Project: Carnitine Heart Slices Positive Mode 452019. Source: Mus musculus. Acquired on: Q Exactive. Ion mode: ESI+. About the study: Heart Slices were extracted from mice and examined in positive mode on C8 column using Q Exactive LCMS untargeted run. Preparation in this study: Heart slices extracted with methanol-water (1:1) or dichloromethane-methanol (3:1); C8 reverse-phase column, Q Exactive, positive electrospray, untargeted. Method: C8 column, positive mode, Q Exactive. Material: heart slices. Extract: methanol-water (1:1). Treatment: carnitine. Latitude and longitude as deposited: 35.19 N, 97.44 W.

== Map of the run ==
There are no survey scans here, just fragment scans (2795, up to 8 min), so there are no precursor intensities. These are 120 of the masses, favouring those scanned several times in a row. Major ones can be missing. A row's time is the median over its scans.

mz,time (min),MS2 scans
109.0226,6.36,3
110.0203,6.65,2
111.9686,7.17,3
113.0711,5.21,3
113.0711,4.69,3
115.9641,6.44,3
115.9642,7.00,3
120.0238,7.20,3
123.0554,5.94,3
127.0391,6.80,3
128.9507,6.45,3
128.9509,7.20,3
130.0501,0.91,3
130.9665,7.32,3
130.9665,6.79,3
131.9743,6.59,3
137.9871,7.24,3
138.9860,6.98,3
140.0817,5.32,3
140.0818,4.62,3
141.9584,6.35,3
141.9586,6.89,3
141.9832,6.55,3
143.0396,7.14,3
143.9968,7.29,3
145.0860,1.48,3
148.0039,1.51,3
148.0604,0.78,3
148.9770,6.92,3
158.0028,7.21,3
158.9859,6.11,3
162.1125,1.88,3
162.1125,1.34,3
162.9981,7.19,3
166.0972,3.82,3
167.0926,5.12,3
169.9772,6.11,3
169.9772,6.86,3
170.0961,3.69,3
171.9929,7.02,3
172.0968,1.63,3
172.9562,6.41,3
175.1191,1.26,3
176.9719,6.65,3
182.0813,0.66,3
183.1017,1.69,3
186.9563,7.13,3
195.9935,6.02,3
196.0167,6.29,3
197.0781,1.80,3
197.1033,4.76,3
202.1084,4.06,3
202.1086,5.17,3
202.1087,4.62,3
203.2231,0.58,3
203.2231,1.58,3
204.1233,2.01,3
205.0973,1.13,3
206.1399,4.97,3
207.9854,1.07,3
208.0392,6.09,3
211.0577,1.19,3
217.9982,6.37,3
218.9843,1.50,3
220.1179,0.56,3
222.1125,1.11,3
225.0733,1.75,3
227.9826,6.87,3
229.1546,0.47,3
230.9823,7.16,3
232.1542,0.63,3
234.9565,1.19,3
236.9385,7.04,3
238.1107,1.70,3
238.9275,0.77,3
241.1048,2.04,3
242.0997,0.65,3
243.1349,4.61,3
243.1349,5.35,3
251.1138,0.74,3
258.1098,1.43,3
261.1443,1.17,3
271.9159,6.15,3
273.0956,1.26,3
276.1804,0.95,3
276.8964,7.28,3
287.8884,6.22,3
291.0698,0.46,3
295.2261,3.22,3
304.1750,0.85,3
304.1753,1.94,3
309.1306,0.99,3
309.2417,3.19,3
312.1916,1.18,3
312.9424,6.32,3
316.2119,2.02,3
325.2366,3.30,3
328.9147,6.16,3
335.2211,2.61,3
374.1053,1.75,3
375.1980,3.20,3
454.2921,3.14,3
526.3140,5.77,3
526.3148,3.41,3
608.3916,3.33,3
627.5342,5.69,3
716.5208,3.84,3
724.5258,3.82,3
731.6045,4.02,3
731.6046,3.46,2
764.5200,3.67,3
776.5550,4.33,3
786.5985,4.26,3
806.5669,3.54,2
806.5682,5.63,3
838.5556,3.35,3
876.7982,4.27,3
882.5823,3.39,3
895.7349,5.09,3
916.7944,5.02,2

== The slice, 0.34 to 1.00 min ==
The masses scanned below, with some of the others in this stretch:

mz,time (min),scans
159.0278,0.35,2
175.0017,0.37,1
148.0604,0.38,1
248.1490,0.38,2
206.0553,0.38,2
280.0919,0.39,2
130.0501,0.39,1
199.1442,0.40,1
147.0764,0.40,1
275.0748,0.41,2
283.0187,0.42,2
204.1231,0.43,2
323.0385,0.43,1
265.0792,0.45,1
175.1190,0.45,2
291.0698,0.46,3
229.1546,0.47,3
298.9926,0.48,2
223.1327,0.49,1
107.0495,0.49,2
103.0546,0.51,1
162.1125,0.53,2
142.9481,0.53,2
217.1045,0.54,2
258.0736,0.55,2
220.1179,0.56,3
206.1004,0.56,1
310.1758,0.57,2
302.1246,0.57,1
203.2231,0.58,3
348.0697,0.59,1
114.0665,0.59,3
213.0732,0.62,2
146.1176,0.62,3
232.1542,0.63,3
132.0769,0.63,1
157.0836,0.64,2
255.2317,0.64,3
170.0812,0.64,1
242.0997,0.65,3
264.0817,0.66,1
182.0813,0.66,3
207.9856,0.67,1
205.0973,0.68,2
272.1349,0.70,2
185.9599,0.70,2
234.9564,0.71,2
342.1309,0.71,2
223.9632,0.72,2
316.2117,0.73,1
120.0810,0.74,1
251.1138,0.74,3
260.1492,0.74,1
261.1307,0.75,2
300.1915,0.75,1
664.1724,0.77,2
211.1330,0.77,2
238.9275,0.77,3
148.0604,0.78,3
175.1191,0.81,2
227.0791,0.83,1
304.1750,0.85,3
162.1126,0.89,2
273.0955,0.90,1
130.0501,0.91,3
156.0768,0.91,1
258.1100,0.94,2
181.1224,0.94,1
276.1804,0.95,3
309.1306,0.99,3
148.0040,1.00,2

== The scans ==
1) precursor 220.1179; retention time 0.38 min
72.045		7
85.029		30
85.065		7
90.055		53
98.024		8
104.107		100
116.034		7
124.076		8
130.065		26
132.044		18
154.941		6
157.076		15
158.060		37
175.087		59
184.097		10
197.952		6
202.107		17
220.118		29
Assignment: [M+H]+ of C9H17NO5; best candidate, uncertain: pantothenic acid, CC(C)(CO)C(O)C(=O)NCCC(=O)O. Likely class: Organooxygen compounds.
Peak formulas, by exact mass: 72.045: C3H6NO+; 85.029: C4H5O2+; 85.065: C5H9O+; 90.055: C3H8NO2+; 98.024: C4H4NO2+; 104.107: C5H14NO+; 116.034: C4H6NO3+; 124.076: C7H10NO+; 130.065: C9H8N+; 132.044: C8H6NO+; 184.097: C9H14NO3+ loss of 2 H2O; 202.107: C9H16NO4+ loss of H2O; 220.118: C9H18NO5+ (precursor)
Structure candidates for C9H17NO5 [M+H]+, most likely first: 64% pantothenic acid, CC(C)(CO)C(O)C(=O)NCCC(=O)O; 9% CC(C)(CO)C(O)C(=O)OCCC(N)=O; 5% 3-[(2,4-dihydroxy-4-methylpentanoyl)amino]propanoic acid, CC(C)(O)CC(O)C(=O)NCCC(=O)O; 4% 3-[(3,5-dihydroxy-3-methylpentanoyl)amino]propanoic acid, CC(O)(CCO)CC(=O)NCCC(=O)O; 18% not listed

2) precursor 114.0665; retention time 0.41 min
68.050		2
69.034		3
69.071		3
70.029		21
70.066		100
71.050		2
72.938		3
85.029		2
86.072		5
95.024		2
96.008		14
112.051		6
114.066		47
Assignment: C4H8N3O+; most likely C4H7N3O as [M+H]+. No structure assigned.

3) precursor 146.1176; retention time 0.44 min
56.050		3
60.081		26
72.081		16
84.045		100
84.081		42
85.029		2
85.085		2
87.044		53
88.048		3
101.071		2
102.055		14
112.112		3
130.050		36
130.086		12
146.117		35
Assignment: Ion formula C7H16NO2+; adduct and structure open.
Peak formulas, by exact mass: 60.081: C3H10N+ loss of C4H6O2; 72.081: C4H10N+ loss of C3H6O2; 84.045: C4H6NO+; 84.081: C5H10N+ loss of C2H6O2; 87.044: C4H7O2+ loss of C3H9N; 102.055: C4H8NO2+ loss of C3H8; 130.086: C6H12NO2+ loss of CH4; 146.117: C7H16NO2+ (precursor)

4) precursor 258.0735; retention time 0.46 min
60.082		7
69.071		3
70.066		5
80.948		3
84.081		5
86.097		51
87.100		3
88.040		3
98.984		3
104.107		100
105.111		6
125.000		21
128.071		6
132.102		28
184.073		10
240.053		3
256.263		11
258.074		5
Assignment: Appears at about the same time as scan 1, and the two masses fit one molecule, C9H17NO5, as [M+H]+ there and [M+K]+ here. [M+K]+ of C9H17NO5; a weak lead is pantothenic acid, CC(C)(CO)C(O)C(=O)NCCC(=O)O or something close to it. Another ion of the same compound would help confirm this.
Peak formulas, by exact mass: 60.082: C3H10N+; 70.066: C4H8N+; 84.081: C5H10N+; 86.097: C5H12N+; 104.107: C5H14NO+; 125.000: C4H6KO2+; 128.071: C6H10NO2+; 132.102: C6H14NO2+; 258.074: C9H17KNO5+ (precursor)

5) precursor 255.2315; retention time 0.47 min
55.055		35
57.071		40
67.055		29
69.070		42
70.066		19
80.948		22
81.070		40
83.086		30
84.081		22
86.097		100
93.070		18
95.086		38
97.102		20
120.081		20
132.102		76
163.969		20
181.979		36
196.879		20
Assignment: Small ions: 97.102 C7H13+, 95.086 C7H11+, 83.086 C6H11+, 81.070 C6H9+, 69.070 C5H9+, 67.055 C5H7+, 57.071 C4H9+, 55.055 C4H7+.

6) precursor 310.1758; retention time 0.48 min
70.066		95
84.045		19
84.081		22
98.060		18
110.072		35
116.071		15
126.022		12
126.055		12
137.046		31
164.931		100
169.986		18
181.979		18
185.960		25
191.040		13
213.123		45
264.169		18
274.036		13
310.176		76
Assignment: Ion formula probably C15H24N3O4+. A better scan would help confirm this.
Peak formulas, by exact mass: 70.066: C4H8N+; 84.045: C4H6NO+; 84.081: C5H10N+; 98.060: C5H8NO+; 110.072: C5H8N3+; 116.071: C5H10NO2+; 126.055: C6H8NO2+; 213.123: C10H17N2O3+ loss of C5H7NO; 310.176: C15H24N3O4+ (precursor)

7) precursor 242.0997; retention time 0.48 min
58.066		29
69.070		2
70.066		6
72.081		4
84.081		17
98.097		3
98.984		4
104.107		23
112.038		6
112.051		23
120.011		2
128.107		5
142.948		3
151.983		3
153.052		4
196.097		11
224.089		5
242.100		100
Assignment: [M+Na]+ of C9H17NO5; best candidate, uncertain: pantothenic acid, CC(C)(CO)C(O)C(=O)NCCC(=O)O.
Peak formulas, by exact mass: 58.066: C3H8N+; 69.070: C5H9+; 70.066: C4H8N+; 72.081: C4H10N+; 84.081: C5H10N+; 98.097: C6H12N+; 104.107: C5H14NO+; 112.038: C3H7NNaO2+; 128.107: C7H14NO+; 153.052: C6H10NaO3+ loss of C3H7NO2; 224.089: C9H15NNaO4+ loss of H2O; 242.100: C9H17NNaO5+ (precursor)
Structure candidates for C9H17NO5 [M+Na]+, most likely first: 60% pantothenic acid, CC(C)(CO)C(O)C(=O)NCCC(=O)O; 40% not listed

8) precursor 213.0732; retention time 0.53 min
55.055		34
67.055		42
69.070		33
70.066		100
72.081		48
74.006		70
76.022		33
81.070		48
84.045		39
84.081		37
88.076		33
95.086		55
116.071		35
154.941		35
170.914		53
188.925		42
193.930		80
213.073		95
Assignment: Small ions: 84.045 C4H6NO+, 81.070 C6H9+, 69.070 C5H9+, 67.055 C5H7+, 55.055 C4H7+. Commonly read as 84.045 (glutamate or glutamine fragment), though other structures fit.

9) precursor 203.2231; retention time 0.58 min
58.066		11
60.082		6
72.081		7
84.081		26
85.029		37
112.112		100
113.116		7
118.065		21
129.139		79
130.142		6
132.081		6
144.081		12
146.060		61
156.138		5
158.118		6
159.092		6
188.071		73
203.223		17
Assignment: Ion formula C10H27N4+; adduct and structure open. Much of the strong signal is not assigned to this ion.

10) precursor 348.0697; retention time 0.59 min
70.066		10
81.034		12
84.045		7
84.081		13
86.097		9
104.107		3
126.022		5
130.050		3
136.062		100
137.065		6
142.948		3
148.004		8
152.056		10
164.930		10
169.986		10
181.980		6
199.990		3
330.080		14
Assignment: adenosine 5'-monophosphate, Nc1ncnc2c1ncn2C1OC(COP(=O)(O)O)C(O)C1O or a close isomer (C10H14N5O7P, [M+H]+).
Peak formulas, by exact mass: 70.066: C4H8N+; 81.034: C5H5O+; 84.045: C4H6NO+; 84.081: C5H10N+; 86.097: C5H12N+; 136.062: C5H6N5+

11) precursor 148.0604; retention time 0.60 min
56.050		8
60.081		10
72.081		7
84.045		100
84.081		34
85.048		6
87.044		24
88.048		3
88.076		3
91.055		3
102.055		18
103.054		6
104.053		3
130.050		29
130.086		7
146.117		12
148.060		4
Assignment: Formula C5H9NO4, ion [M+H]+. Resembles glutamic acid (NC(CCC(=O)O)C(=O)O) but not peak for peak; possibly an isomer. (Organic acids and derivatives / Carboxylic acids and derivatives).
Peak formulas, by exact mass: 56.050: C3H6N+ loss of C2H4O4; 84.045: C4H6NO+ loss of CH2O2 + H2O; 102.055: C4H8NO2+ loss of CH2O2; 130.050: C5H8NO3+ loss of H2O; 148.060: C5H10NO4+ (precursor)

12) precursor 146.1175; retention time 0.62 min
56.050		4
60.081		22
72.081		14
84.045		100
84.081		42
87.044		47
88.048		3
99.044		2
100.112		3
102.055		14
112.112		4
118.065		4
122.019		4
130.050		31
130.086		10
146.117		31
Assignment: Ion formula C7H16NO2+; adduct and structure open.
Peak formulas, by exact mass: 60.081: C3H10N+ loss of C4H6O2; 72.081: C4H10N+ loss of C3H6O2; 84.045: C4H6NO+; 84.081: C5H10N+ loss of C2H6O2; 87.044: C4H7O2+ loss of C3H9N; 102.055: C4H8NO2+ loss of C3H8; 130.086: C6H12NO2+ loss of CH4; 146.117: C7H16NO2+ (precursor)

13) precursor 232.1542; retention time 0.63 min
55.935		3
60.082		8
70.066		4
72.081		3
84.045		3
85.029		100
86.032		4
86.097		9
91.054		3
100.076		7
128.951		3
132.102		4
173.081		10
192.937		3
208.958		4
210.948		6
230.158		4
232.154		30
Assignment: Level 3: CAR 4:0 | C11H21NO4 | [M+H]+.
Peak formulas, by exact mass: 60.082: C3H10N+; 70.066: C4H8N+; 85.029: C4H5O2+; 86.097: C5H12N+; 100.076: C5H10NO+; 132.102: C6H14NO2+; 173.081: C8H13O4+ loss of C3H9N; 232.154: C11H22NO4+ (precursor)

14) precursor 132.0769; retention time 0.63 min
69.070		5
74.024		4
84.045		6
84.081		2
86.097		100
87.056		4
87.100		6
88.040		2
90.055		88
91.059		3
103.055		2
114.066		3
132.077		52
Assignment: Ion formula C4H10N3O2+; adduct and structure open. Possibly formed in the source.

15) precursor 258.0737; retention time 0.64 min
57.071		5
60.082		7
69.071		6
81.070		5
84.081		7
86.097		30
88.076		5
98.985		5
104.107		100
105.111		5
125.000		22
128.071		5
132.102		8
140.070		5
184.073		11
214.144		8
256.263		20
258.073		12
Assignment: This mass peaks at the same time as that of scan 1, and together they fit one molecule, C9H17NO5, as [M+H]+ there and [M+K]+ here. [M+K]+ of C9H17NO5; best candidate, uncertain: pantothenic acid, CC(C)(CO)C(O)C(=O)NCCC(=O)O. Another ion of the same compound would help confirm this.
Peak formulas, by exact mass: 57.071: C4H9+; 60.082: C3H10N+; 69.071: C5H9+; 81.070: C6H9+; 84.081: C5H10N+; 86.097: C5H12N+; 88.076: C4H10NO+; 98.985: C2H4KO2+; 104.107: C5H14NO+; 125.000: C4H6KO2+; 128.071: C6H10NO2+; 132.102: C6H14NO2+; 258.073: C9H17KNO5+ (precursor)

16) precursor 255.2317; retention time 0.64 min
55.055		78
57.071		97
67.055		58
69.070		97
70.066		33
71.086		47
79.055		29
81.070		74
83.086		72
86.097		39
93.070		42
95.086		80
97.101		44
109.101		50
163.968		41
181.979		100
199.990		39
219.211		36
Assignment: Neutral losses: 2 H2O to 219.211. Small ions: 109.101 C8H13+, 97.101 C7H13+, 95.086 C7H11+, 83.086 C6H11+, 81.070 C6H9+, 71.086 C5H11+, 69.070 C5H9+, 67.055 C5H7+, 57.071 C4H9+, 55.055 C4H7+.

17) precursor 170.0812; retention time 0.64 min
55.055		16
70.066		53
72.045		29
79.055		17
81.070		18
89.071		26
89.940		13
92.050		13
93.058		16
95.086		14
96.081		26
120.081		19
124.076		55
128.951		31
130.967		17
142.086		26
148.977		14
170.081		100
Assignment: Ion formula C8H12NO3+; adduct and structure open.
Peak formulas, by exact mass: 55.055: C4H7+; 70.066: C4H8N+; 72.045: C3H6NO+ loss of C5H6O2; 79.055: C6H7+ loss of C2H5NO3; 81.070: C6H9+ loss of C2H3NO3; 92.050: C6H6N+ loss of C2H6O3; 93.058: C6H7N+•; 95.086: C7H11+ loss of CHNO3; 96.081: C6H10N+ loss of C2H2O3; 124.076: C7H10NO+ loss of CH2O2; 142.086: C7H12NO2+ loss of CO; 170.081: C8H12NO3+ (precursor)

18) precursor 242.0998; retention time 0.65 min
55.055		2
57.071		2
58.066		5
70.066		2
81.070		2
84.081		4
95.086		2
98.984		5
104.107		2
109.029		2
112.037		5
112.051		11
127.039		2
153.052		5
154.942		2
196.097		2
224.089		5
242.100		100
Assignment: Ion formula probably C9H17NNaO5+.
Peak formulas, by exact mass: 55.055: C4H7+; 57.071: C4H9+; 58.066: C3H8N+; 70.066: C4H8N+; 81.070: C6H9+; 84.081: C5H10N+; 95.086: C7H11+; 104.107: C5H14NO+; 109.029: C6H5O2+; 112.037: C3H7NNaO2+; 127.039: C6H7O3+; 153.052: C6H10NaO3+ loss of C3H7NO2; 224.089: C9H15NNaO4+ loss of H2O; 242.100: C9H17NNaO5+ (precursor)
Structure candidates for C9H17NO5 [M+Na]+, most likely first: 23% pantothenic acid, CC(C)(CO)C(O)C(=O)NCCC(=O)O; 77% not listed

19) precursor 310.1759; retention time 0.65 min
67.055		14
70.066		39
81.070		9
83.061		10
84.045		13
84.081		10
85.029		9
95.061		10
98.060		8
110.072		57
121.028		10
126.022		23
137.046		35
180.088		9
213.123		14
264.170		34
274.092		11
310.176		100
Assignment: Ion formula probably C15H24N3O4+.
Peak formulas, by exact mass: 67.055: C5H7+; 70.066: C4H8N+; 81.070: C6H9+; 83.061: C4H7N2+; 84.045: C4H6NO+; 84.081: C5H10N+; 85.029: C4H5O2+; 95.061: C5H7N2+; 98.060: C5H8NO+; 110.072: C5H8N3+; 121.028: C7H5O2+; 213.123: C10H17N2O3+ loss of C5H7NO; 264.170: C14H22N3O2+ loss of CH2O2; 310.176: C15H24N3O4+ (precursor)

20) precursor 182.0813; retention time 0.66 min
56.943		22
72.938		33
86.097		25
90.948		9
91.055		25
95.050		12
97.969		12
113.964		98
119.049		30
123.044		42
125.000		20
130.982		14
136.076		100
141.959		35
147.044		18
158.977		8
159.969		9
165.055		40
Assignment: Likely Tyrosine, NC(Cc1ccc(O)cc1)C(=O)O (C9H11NO3, [M+H]+).
Peak formulas, by exact mass: 91.055: C7H7+ benzyl/tropylium; 95.050: C6H7O+ loss of C3H5NO2; 119.049: C8H7O+ loss of CH5NO2; 123.044: C7H7O2+ loss of C2H5NO; 136.076: C8H10NO+ tyrosine immonium; 147.044: C9H7O2+ loss of H2O + NH3; 165.055: C9H9O3+ loss of NH3
Structure candidates for C9H11NO3 [M+H]+, most likely first: 71% Tyrosine, NC(Cc1ccc(O)cc1)C(=O)O; 29% not listed

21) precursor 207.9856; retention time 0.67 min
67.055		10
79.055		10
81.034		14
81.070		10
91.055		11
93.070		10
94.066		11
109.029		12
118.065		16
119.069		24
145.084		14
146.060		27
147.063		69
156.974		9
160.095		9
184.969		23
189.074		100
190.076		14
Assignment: Reads as inorganic or metal-containing ion. A better scan would help confirm this.

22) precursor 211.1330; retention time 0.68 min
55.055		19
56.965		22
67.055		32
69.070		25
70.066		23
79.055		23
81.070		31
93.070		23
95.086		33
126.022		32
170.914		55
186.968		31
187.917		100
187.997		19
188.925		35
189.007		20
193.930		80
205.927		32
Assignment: Small ions: 95.086 C7H11+, 93.070 C7H9+, 81.070 C6H9+, 79.055 C6H7+, 69.070 C5H9+, 67.055 C5H7+, 55.055 C4H7+.

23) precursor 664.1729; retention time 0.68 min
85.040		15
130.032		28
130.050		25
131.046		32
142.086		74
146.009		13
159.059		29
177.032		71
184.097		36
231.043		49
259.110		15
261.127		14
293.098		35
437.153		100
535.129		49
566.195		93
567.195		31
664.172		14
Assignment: Small ions: 130.050 C5H8NO3+, 85.040 C3H5N2O+.

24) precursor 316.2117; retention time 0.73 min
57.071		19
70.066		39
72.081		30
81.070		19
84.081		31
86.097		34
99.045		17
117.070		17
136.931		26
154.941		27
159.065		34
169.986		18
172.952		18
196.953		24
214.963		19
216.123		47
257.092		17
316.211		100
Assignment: [M+H]+ of C16H29NO5; best candidate, uncertain: COC(=O)CCC(=O)OCCN1C(C)(C)CC(O)CC1(C)C.
Peak formulas, by exact mass: 57.071: C4H9+; 70.066: C4H8N+; 72.081: C4H10N+; 81.070: C6H9+; 84.081: C5H10N+; 86.097: C5H12N+; 99.045: C5H7O2+; 117.070: C9H9+; 159.065: C7H11O4+; 216.123: C10H18NO4+; 316.211: C16H30NO5+ (precursor)
Structure candidates for C16H29NO5 [M+H]+, most likely first: 50% COC(=O)CCC(=O)OCCN1C(C)(C)CC(O)CC1(C)C; 8% C=C(CC(=O)OC)OOCCN1C(C)(C)CC(O)CC1(C)C; 42% not listed

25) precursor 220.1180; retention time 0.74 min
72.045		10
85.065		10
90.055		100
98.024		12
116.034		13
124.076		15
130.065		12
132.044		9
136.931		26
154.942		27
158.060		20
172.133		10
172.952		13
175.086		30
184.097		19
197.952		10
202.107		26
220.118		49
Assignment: Formula C9H17NO5, ion [M+H]+. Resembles pantothenic acid (CC(C)(CO)C(O)C(=O)NCCC(=O)O) but not peak for peak; possibly an isomer. Compound class: Organic oxygen compounds > Organooxygen compounds.
Peak formulas, by exact mass: 72.045: C3H6NO+; 85.065: C5H9O+; 90.055: C3H8NO2+; 98.024: C4H4NO2+; 116.034: C4H6NO3+; 124.076: C7H10NO+; 184.097: C9H14NO3+ loss of 2 H2O; 202.107: C9H16NO4+ loss of H2O; 220.118: C9H18NO5+ (precursor)

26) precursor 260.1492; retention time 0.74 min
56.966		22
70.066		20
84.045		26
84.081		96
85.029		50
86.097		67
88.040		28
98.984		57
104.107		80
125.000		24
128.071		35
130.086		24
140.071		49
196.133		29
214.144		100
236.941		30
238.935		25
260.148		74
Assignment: Ion formula probably C12H22NO5+. Likely class: Carboxylic acids and derivatives.
Peak formulas, by exact mass: 70.066: C4H8N+; 84.045: C4H6NO+; 84.081: C5H10N+; 85.029: C4H5O2+; 86.097: C5H12N+; 88.040: C3H6NO2+; 104.107: C5H14NO+; 128.071: C6H10NO2+; 130.086: C6H12NO2+; 140.071: C7H10NO2+; 196.133: C11H18NO2+ loss of CH2O2 + H2O; 214.144: C11H20NO3+ loss of CH2O2; 260.148: C12H22NO5+ (precursor)

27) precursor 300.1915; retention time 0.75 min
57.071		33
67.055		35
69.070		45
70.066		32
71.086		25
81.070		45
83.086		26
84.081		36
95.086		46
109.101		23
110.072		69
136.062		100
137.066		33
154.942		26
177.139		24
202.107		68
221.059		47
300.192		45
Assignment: Small ions: 110.072 C5H8N3+, 109.101 C8H13+, 95.086 C7H11+, 84.081 C5H10N+, 83.086 C6H11+, 81.070 C6H9+, 71.086 C5H11+, 70.066 C4H8N+, 69.070 C5H9+, 67.055 C5H7+, 57.071 C4H9+. Commonly read as 110.072 (histidine immonium), 84.081 (lysine or pipecolate immonium), 70.066 (proline immonium), though other structures fit.

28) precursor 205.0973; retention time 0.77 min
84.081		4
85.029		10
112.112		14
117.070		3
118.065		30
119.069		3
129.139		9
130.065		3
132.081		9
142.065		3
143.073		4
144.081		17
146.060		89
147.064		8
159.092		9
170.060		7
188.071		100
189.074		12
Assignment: C11H12N2O2, seen as [M+H]+. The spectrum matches Tryptophan, NC(Cc1c[nH]c2ccccc12)C(=O)O (MSI level 2). Alternative with the same formula: O=C(O)CNCc1c[nH]c2ccccc12. (Organoheterocyclic compounds > Indoles and derivatives).
Peak formulas, by exact mass: 117.070: C9H9+ loss of C2H4N2O2; 118.065: C8H8N+ loss of C3H5NO2; 130.065: C9H8N+ loss of C2H5NO2; 132.081: C9H10N+ loss of C2H3NO2; 142.065: C10H8N+ loss of CH5NO2; 144.081: C10H10N+ loss of CH3NO2; 146.060: C9H8NO+ loss of C2H5NO; 159.092: C10H11N2+ loss of CH2O2; 170.060: C11H8NO+ loss of H2O + NH3; 188.071: C11H10NO2+ loss of NH3

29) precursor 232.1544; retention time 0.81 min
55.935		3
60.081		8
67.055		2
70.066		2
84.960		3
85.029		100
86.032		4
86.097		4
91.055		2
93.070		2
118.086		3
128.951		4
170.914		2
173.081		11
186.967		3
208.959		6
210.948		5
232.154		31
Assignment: Fragments are those of a acylcarnitine. Mass fits CAR 4:0, C11H21NO4, as [M+H]+. The spectrum gives chain length, not branching or attachment site.
Peak formulas, by exact mass: 60.081: C3H10N+; 85.029: C4H5O2+; 173.081: C8H13O4+ loss of C3H9N; 232.154: C11H22NO4+ (precursor)

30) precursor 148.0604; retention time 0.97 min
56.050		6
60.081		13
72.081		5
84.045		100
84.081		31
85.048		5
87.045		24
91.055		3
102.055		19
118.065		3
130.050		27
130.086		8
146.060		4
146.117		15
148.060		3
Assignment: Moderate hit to glutamic acid, NC(CCC(=O)O)C(=O)O; C5H9NO4 as [M+H]+. The formula is firmer than the structure. (Organic acids and derivatives / Carboxylic acids and derivatives).
Peak formulas, by exact mass: 56.050: C3H6N+ loss of C2H4O4; 84.045: C4H6NO+ loss of CH2O2 + H2O; 102.055: C4H8NO2+ loss of CH2O2; 130.050: C5H8NO3+ loss of H2O; 148.060: C5H10NO4+ (precursor)

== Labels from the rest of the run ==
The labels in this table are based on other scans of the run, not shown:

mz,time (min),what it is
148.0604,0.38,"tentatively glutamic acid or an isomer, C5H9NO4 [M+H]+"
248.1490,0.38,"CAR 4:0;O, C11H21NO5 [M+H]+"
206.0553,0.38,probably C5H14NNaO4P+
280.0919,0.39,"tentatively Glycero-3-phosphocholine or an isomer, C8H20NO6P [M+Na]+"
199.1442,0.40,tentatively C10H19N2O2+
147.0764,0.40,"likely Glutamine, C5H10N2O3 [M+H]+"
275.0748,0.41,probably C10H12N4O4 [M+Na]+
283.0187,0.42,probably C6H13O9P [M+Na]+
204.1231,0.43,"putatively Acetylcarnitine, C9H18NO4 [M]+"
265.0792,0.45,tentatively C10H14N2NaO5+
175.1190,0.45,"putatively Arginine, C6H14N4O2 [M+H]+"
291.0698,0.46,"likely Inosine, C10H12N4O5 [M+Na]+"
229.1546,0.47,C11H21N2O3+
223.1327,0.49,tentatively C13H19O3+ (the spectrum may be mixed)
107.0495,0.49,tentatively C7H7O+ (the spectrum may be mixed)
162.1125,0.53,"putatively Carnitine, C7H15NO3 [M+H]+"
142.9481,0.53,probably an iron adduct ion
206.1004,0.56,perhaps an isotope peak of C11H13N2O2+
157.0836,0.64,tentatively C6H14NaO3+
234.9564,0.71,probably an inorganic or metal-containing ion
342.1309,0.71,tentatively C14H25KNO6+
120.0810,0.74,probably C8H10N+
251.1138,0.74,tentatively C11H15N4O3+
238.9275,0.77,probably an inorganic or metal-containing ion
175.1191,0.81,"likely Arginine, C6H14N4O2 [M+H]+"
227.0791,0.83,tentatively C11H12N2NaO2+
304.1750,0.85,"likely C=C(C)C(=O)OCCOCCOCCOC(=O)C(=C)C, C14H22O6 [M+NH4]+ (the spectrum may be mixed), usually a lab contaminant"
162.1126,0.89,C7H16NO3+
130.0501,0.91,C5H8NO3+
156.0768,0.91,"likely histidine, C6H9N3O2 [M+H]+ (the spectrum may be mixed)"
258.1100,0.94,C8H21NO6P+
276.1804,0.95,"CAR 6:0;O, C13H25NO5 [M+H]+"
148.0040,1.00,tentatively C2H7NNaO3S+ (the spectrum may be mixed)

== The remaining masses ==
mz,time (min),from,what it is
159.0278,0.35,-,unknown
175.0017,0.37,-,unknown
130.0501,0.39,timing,probably [M+H-NH3]+ of the molecule that gives 147.0764 (likely Glutamine)
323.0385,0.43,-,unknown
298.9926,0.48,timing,probably [M+K]+ of the molecule that gives 283.0187 (C6H13O9P)
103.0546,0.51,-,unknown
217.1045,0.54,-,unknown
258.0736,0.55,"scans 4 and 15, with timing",probably [M+K]+ of the molecule that gives 220.1179 (tentatively pantothenic acid)
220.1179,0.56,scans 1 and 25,"tentatively pantothenic acid, C9H17NO5 [M+H]+"
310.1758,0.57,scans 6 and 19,tentatively C15H24N3O4+
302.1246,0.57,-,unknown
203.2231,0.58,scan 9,probably C10H27N4+ (the spectrum may be mixed)
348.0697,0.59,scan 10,"adenosine 5'-monophosphate or an isomer, C10H14N5O7P [M+H]+"
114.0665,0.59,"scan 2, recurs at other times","probably C4H7N3O [M+H]+ (perhaps background, or a peak's tail)"
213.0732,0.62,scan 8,unknown
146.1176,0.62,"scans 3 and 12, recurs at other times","C7H16NO2+ (perhaps background, or a peak's tail)"
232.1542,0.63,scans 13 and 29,"CAR 4:0, C11H21NO4 [M+H]+"
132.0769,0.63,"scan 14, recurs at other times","probably C4H10N3O2+ (perhaps background, or a peak's tail)"
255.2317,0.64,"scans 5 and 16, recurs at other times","unknown (perhaps background, or a peak's tail)"
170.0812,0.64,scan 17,C8H12NO3+
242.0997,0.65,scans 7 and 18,"tentatively pantothenic acid, C9H17NO5 [M+Na]+"
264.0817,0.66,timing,probably [M+2Na-H]+ of the molecule that gives 242.0997 (tentatively pantothenic acid)
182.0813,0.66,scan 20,"likely Tyrosine, C9H11NO3 [M+H]+"
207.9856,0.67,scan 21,probably an inorganic or metal-containing ion
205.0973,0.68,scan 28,"putatively Tryptophan or an isomer, C11H12N2O2 [M+H]+"
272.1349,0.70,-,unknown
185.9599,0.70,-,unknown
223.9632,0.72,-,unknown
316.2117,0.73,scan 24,"tentatively COC(=O)CCC(=O)OCCN1C(C)(C)CC(O)CC1(C)C, C16H29NO5 [M+H]+, usually a lab contaminant"
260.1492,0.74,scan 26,tentatively C12H22NO5+
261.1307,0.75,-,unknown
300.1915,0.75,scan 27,unknown
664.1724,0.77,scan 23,unknown
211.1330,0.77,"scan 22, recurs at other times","unknown (perhaps background, or a peak's tail)"
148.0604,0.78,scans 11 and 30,"tentatively glutamic acid or an isomer, C5H9NO4 [M+H]+"
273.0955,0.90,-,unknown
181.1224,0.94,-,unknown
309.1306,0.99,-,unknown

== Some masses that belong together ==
- At 0.40 min, 2 masses probably come from one molecule, likely Glutamine (C5H10N2O3): 147.0764 [M+H]+ and 130.0501 [M+H-NH3]+.
- At 0.42 min, 2 masses probably come from one molecule, C6H13O9P: 283.0187 [M+Na]+ and 298.9926 [M+K]+.
- At 0.56 min, 2 masses probably come from one molecule, tentatively pantothenic acid (C9H17NO5): 220.1179 [M+H]+ and 258.0736 [M+K]+.
- At 0.65 min, 2 masses probably come from one molecule, tentatively pantothenic acid (C9H17NO5): 242.0997 [M+Na]+ and 264.0817 [M+2Na-H]+.